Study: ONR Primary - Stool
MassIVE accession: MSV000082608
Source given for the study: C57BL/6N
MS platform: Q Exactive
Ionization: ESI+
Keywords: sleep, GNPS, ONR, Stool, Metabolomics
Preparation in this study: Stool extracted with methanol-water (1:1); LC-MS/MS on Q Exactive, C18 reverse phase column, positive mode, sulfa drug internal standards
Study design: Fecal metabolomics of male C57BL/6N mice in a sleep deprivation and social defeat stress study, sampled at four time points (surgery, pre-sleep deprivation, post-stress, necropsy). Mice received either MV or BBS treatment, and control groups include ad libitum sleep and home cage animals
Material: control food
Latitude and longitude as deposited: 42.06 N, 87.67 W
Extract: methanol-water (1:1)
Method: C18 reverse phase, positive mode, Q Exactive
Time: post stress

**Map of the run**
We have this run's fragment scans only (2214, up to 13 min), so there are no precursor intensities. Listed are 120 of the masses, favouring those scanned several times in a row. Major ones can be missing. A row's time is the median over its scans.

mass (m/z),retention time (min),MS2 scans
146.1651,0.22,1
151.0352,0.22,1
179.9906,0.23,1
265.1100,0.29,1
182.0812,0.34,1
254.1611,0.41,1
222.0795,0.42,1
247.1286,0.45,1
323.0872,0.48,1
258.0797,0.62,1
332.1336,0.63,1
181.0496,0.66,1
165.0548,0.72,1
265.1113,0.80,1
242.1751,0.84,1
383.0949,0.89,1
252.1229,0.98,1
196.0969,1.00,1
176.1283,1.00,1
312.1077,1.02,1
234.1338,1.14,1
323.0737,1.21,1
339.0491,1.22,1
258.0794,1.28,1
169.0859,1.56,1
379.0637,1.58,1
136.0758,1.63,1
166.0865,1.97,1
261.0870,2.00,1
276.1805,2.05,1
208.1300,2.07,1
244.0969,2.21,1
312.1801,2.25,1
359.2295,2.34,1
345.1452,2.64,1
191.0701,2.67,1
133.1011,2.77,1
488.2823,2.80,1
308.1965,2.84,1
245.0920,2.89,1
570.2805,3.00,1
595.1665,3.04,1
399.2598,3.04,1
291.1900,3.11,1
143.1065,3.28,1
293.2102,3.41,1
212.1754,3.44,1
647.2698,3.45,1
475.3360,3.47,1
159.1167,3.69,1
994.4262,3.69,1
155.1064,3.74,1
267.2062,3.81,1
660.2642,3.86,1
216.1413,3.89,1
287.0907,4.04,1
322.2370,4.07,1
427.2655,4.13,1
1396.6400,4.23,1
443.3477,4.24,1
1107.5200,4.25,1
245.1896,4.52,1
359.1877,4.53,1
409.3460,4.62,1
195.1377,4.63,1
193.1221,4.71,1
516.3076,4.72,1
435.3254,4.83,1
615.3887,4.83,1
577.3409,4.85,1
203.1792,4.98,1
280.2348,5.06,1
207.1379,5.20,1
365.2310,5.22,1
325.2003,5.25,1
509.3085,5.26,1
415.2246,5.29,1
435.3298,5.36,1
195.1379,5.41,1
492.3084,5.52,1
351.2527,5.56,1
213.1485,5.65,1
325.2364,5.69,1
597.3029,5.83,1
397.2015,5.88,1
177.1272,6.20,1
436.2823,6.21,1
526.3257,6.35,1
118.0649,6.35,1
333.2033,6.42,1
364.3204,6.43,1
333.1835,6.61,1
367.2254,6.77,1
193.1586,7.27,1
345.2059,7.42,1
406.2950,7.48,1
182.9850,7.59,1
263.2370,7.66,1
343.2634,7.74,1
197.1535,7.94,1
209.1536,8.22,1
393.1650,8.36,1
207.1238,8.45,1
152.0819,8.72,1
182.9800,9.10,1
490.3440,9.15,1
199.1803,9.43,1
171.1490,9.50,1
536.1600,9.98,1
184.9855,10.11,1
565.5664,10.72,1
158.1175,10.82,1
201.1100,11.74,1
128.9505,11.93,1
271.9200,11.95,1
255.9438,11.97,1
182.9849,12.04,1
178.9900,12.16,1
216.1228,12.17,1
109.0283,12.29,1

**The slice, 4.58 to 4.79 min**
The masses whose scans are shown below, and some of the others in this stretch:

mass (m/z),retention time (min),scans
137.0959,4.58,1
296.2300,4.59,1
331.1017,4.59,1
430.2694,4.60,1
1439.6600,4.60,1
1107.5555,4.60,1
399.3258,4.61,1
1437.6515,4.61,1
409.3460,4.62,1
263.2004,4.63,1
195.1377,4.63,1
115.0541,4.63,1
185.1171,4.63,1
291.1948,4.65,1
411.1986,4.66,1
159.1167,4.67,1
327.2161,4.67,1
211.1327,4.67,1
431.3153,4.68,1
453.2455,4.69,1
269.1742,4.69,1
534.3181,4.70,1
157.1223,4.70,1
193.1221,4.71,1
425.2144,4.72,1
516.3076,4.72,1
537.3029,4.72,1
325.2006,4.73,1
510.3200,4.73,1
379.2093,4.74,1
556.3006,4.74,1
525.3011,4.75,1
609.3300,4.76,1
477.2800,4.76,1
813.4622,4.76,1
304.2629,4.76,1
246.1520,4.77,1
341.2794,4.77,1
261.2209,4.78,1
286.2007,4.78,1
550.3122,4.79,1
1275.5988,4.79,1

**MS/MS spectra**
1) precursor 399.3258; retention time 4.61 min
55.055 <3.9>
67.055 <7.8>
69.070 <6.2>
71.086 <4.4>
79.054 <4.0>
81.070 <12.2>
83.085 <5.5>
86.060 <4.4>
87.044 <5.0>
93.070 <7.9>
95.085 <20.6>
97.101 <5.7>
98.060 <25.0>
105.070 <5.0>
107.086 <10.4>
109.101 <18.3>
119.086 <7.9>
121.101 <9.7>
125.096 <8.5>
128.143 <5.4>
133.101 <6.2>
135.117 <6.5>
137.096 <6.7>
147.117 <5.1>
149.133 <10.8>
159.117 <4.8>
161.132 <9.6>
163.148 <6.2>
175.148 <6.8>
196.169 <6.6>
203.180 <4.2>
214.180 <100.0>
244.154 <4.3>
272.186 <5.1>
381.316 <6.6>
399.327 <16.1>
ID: Best ion formula, uncertain: C27H43O2+. A better scan would help confirm this. Some main peaks are unassigned, so the spectrum may be mixed.

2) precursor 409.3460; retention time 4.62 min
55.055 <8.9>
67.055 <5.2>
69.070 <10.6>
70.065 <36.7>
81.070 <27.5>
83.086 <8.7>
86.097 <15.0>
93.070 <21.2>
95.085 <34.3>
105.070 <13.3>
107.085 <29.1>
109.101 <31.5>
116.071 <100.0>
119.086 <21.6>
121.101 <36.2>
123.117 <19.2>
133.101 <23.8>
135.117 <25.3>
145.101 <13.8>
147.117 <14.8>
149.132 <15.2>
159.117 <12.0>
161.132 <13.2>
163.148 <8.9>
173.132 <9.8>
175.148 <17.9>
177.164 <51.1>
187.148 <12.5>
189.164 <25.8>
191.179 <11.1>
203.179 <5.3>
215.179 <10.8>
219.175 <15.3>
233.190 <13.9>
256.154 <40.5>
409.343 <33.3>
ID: By mass alone: 121.101 C9H13+, 116.071 C5H10NO2+, 109.101 C8H13+, 95.085 C7H11+, 70.065 C4H8N+.

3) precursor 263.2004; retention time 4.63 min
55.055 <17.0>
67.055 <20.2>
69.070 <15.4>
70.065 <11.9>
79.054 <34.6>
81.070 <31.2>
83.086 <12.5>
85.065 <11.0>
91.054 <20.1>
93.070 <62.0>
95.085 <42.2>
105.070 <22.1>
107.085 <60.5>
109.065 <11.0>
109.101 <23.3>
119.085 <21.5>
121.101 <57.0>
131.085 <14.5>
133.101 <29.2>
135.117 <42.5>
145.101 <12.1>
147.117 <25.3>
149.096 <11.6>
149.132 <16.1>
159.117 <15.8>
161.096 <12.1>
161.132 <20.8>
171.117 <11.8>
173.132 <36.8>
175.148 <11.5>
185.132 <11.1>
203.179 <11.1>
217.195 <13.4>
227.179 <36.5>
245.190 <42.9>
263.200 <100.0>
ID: Precursor loses H2O to 245.190, 2 H2O to 227.179, CH2O2 to 217.195, C2H4O2 to 203.179. By mass alone: 135.117 C10H15+, 121.101 C9H13+, 107.085 C8H11+, 95.085 C7H11+, 93.070 C7H9+.

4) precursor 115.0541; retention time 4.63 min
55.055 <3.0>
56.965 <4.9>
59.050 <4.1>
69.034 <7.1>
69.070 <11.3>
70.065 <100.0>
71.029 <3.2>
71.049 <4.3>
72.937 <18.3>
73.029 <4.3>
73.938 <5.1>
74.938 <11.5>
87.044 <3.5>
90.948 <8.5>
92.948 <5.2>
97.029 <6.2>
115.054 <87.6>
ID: Unknown.

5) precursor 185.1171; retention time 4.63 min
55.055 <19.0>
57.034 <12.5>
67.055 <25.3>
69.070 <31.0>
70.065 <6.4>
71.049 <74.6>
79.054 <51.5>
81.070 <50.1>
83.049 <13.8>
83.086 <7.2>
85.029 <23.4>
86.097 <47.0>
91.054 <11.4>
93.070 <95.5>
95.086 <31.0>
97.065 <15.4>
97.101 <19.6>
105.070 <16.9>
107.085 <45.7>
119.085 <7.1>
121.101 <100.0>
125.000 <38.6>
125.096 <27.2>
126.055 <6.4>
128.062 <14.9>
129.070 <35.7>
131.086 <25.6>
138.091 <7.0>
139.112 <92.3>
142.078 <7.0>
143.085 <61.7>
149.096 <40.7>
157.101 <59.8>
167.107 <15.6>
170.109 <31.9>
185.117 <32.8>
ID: Precursor loses 2 H2O to 149.096, CH2O2 to 139.112, C2H4O2 to 125.096, CH2O2 + H2O to 121.101. By mass alone: 139.112 C9H15O+, 121.101 C9H13+, 93.070 C7H9+, 79.054 C6H7+, 71.049 C4H7O+.

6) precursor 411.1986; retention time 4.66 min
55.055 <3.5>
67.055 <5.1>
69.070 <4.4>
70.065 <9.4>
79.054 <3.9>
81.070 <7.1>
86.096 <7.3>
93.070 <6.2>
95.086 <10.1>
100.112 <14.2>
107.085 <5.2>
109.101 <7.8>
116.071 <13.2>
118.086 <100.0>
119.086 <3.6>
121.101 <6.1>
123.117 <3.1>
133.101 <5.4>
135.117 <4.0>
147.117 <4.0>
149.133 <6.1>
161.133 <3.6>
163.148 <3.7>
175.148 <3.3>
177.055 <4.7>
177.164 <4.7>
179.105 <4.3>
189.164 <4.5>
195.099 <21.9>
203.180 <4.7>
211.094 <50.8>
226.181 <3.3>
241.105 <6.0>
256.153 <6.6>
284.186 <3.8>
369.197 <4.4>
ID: Best ion formula, uncertain: C19H32NaO8+. A better scan would help confirm this.

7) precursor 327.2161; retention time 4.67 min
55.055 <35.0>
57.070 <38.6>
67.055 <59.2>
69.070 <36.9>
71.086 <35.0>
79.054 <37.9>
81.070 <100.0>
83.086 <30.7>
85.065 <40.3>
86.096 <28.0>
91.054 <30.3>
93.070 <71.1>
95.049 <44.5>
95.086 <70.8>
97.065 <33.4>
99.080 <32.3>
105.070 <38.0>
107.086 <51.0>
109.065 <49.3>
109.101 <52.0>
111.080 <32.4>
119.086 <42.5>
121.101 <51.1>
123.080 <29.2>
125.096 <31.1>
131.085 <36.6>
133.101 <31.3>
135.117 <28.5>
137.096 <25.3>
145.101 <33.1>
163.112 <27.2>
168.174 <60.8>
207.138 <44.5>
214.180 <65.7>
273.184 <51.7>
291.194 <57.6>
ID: Precursor loses 2 H2O to 291.194, 3 H2O to 273.184. By mass alone: 168.174 C11H22N+, 95.086 C7H11+, 93.070 C7H9+, 81.070 C6H9+, 67.055 C5H7+.

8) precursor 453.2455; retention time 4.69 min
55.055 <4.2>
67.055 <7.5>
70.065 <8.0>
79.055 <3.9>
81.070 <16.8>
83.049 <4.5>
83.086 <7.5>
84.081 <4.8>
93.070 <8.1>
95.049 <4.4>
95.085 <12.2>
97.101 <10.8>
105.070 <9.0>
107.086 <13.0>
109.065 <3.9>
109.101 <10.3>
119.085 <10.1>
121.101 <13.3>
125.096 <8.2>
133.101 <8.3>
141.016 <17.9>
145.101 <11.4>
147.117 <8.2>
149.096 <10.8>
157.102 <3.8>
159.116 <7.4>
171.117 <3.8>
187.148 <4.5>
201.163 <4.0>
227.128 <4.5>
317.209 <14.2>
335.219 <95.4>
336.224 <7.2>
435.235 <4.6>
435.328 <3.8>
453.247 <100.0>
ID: Tentative formulas, best first: C22H38NaO8+ 0.15. By mass alone: 145.101 C11H13+, 121.101 C9H13+, 107.086 C8H11+, 95.085 C7H11+, 81.070 C6H9+.

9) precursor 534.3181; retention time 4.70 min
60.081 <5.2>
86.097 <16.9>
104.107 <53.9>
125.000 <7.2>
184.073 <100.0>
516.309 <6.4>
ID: Likely the lipid PC 18:2 (C26H48NO8P, [M+H]+).

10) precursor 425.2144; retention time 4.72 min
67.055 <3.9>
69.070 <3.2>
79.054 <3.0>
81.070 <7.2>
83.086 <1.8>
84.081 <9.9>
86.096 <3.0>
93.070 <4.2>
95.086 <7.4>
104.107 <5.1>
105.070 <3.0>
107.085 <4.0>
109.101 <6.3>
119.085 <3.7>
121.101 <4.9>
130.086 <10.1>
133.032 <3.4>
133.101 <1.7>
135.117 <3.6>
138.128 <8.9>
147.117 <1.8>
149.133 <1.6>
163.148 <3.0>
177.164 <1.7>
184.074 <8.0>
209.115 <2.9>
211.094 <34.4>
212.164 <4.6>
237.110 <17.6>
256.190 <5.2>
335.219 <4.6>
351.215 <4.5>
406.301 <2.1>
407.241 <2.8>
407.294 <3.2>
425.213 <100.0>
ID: Precursor loses C2H2O3 to 351.215. By mass alone: 138.128 C9H16N+, 130.086 C6H12NO2+, 95.086 C7H11+, 84.081 C5H10N+, 81.070 C6H9+.

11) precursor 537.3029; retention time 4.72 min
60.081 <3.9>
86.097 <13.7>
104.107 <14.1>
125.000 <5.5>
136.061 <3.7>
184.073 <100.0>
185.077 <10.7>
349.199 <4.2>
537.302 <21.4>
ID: By mass alone: 104.107 C5H14NO+, 86.097 C5H12N+.

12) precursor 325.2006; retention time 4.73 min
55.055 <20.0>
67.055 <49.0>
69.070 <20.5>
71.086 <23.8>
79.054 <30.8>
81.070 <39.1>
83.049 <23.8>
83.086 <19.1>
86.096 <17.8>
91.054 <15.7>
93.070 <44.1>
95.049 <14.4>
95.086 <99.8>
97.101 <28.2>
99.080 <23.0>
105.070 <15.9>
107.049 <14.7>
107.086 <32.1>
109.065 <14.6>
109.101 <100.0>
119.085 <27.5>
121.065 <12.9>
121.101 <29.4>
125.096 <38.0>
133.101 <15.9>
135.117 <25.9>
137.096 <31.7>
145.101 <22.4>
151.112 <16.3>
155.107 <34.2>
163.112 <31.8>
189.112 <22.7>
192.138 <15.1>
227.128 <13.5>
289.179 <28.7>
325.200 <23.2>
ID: Precursor loses 2 H2O to 289.179. By mass alone: 109.101 C8H13+, 95.086 C7H11+, 93.070 C7H9+, 81.070 C6H9+, 67.055 C5H7+.

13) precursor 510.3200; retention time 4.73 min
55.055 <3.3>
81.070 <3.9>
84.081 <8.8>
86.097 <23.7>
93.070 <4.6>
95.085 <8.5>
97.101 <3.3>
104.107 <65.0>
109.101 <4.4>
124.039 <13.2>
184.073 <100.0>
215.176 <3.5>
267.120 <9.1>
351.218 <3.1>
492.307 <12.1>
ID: Tentatively the lipid LPC 16:1;O (C24H48NO8P, [M+H]+).

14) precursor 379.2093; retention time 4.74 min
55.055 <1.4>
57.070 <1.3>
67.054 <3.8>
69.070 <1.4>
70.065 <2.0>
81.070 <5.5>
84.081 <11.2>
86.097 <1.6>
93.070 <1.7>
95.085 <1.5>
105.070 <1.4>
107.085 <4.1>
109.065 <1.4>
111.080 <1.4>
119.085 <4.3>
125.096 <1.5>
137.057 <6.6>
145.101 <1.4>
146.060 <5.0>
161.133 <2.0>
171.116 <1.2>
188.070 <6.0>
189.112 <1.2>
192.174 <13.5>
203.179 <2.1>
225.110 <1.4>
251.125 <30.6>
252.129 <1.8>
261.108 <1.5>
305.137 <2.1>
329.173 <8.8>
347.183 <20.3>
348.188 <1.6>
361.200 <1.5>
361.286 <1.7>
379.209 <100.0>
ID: Precursor loses CH4O to 347.183. By mass alone: 119.085 C9H11+, 107.085 C8H11+, 84.081 C5H10N+, 81.070 C6H9+, 67.054 C5H7+.

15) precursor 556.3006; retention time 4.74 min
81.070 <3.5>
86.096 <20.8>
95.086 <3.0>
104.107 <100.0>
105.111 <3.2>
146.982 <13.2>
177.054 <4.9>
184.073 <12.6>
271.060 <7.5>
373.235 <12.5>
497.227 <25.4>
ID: Appears at about the same time as scan 9, and together they fit one molecule, C26H48NO8P, as [M+H]+ there and [M+Na]+ here. That would make the ion C26H48NNaO8P+.
Structure candidates for C26H48NO8P [M+Na]+, most likely first:
- CCCCCc1oc(CCCCCCC(=O)OCC(O)COP(=O)([O-])OCC[N+](C)(C)C)c(C)c1C (in silico) 12%
- CCCCCc1oc(CCCCCCC(=O)OC(CO)COP(=O)([O-])OCC[N+](C)(C)C)c(C)c1C (in silico) 5%
- none of these 83%

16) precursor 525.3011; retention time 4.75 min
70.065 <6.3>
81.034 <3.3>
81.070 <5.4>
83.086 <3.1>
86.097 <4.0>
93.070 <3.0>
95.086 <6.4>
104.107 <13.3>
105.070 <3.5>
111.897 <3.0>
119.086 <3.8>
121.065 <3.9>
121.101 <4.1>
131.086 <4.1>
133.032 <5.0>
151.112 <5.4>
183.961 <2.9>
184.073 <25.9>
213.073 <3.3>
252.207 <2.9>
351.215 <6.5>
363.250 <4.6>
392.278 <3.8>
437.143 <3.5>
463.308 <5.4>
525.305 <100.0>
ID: Precursor loses C6H10O5 to 363.250. By mass alone: 151.112 C10H15O+, 104.107 C5H14NO+, 95.086 C7H11+, 81.070 C6H9+, 70.065 C4H8N+.

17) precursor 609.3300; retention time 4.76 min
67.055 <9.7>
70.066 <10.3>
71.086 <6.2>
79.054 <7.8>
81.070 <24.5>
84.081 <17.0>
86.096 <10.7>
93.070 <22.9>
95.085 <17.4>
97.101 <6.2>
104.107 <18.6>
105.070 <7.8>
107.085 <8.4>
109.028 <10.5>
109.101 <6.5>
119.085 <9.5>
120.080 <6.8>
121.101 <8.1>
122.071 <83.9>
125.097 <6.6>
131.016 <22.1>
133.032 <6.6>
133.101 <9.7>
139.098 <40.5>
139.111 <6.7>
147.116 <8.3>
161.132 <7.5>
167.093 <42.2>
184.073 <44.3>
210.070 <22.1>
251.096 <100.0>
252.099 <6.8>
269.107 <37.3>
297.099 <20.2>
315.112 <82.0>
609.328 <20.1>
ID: By mass alone: 139.098 C6H11N4+, 122.071 C6H8N3+, 104.107 C5H14NO+, 93.070 C7H9+, 81.070 C6H9+.

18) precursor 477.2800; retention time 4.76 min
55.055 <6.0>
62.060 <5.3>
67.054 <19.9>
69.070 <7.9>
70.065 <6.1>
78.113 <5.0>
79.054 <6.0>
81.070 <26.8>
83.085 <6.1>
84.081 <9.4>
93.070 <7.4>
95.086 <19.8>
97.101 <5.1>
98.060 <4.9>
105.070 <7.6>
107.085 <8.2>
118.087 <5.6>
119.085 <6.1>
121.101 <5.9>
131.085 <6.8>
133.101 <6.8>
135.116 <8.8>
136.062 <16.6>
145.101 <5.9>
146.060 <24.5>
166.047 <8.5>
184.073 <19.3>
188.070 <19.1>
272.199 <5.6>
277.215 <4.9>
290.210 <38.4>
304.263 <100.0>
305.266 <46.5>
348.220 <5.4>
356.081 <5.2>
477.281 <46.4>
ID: By mass alone: 136.062 C5H6N5+, 95.086 C7H11+, 84.081 C5H10N+, 81.070 C6H9+, 67.054 C5H7+.

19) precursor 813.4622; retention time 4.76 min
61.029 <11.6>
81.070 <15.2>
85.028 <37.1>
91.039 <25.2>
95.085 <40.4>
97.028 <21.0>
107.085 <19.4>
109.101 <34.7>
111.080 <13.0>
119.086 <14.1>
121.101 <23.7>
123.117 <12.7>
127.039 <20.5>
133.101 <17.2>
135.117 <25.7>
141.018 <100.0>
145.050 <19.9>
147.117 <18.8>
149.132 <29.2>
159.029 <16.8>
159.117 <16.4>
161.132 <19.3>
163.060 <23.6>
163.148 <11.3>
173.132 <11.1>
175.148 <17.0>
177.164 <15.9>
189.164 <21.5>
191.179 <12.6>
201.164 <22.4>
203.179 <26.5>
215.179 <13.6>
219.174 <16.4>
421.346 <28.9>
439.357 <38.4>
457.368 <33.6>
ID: [M+H]+ of C42H68O15; a weak lead is Kudzusaponin SA1, CC1(C)CC2C3=CCC4C5(C)CCC(OC6OC(C(=O)O)C(O)C(O)C6OC6OC(CO)C(O)C(O)C6O)C(C)(CO)C5CCC4(C)C3(C)CCC2(C)C(O)C1O or something close to it.
Structure candidates for C42H68O15 [M+H]+, most likely first:
- Kudzusaponin SA1, CC1(C)CC2C3=CCC4C5(C)CCC(OC6OC(C(=O)O)C(O)C(O)C6OC6OC(CO)C(O)C(O)C6O)C(C)(CO)C5CCC4(C)C3(C)CCC2(C)C(O)C1O 9%
- CC1(CO)CCC2(CO)C(O)CC3(C)C(=CCC4C5(C)CCC(OC6OC(C(=O)O)C(O)C(OC7OC(CO)C(O)C(O)C7O)C6O)C(C)(C)C5CCC43C)C2C1 5%
- none of these 86%

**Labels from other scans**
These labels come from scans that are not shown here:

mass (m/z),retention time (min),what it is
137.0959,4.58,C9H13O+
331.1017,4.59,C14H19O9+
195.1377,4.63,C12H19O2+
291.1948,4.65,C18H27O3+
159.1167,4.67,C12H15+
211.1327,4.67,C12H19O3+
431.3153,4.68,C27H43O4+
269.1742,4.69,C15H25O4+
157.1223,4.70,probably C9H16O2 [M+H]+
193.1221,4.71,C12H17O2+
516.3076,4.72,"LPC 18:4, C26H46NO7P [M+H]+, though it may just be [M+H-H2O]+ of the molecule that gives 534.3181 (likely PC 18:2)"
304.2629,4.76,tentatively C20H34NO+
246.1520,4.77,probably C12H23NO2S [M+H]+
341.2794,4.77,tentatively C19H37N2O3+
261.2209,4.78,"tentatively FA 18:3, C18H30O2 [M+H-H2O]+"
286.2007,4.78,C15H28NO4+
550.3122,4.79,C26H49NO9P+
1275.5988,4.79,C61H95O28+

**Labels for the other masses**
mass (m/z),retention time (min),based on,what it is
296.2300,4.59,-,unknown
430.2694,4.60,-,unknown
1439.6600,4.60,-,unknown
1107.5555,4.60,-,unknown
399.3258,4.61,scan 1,tentatively C27H43O2+ (the spectrum may be mixed)
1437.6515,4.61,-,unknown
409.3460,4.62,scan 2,unknown
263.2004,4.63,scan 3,unknown
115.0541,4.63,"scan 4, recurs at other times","unknown (perhaps background, or a peak's tail)"
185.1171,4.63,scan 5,unknown
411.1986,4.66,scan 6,tentatively C19H32NaO8+
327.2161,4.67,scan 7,unknown
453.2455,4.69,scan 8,unknown
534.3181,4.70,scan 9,"likely PC 18:2, C26H48NO8P [M+H]+"
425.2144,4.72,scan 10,unknown
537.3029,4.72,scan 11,unknown
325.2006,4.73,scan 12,unknown
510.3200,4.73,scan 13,"tentatively LPC 16:1;O, C24H48NO8P [M+H]+"
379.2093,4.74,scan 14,unknown
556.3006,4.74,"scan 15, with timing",probably [M+Na]+ of the molecule that gives 534.3181 (likely PC 18:2)
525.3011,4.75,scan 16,unknown
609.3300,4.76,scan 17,unknown
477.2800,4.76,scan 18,unknown
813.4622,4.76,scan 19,"tentatively Kudzusaponin SA1 or an isomer, C42H68O15 [M+H]+"

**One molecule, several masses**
- At 4.70 min, 2 masses probably come from one molecule, likely PC 18:2 (C26H48NO8P): 534.3181 [M+H]+ and 556.3006 [M+Na]+.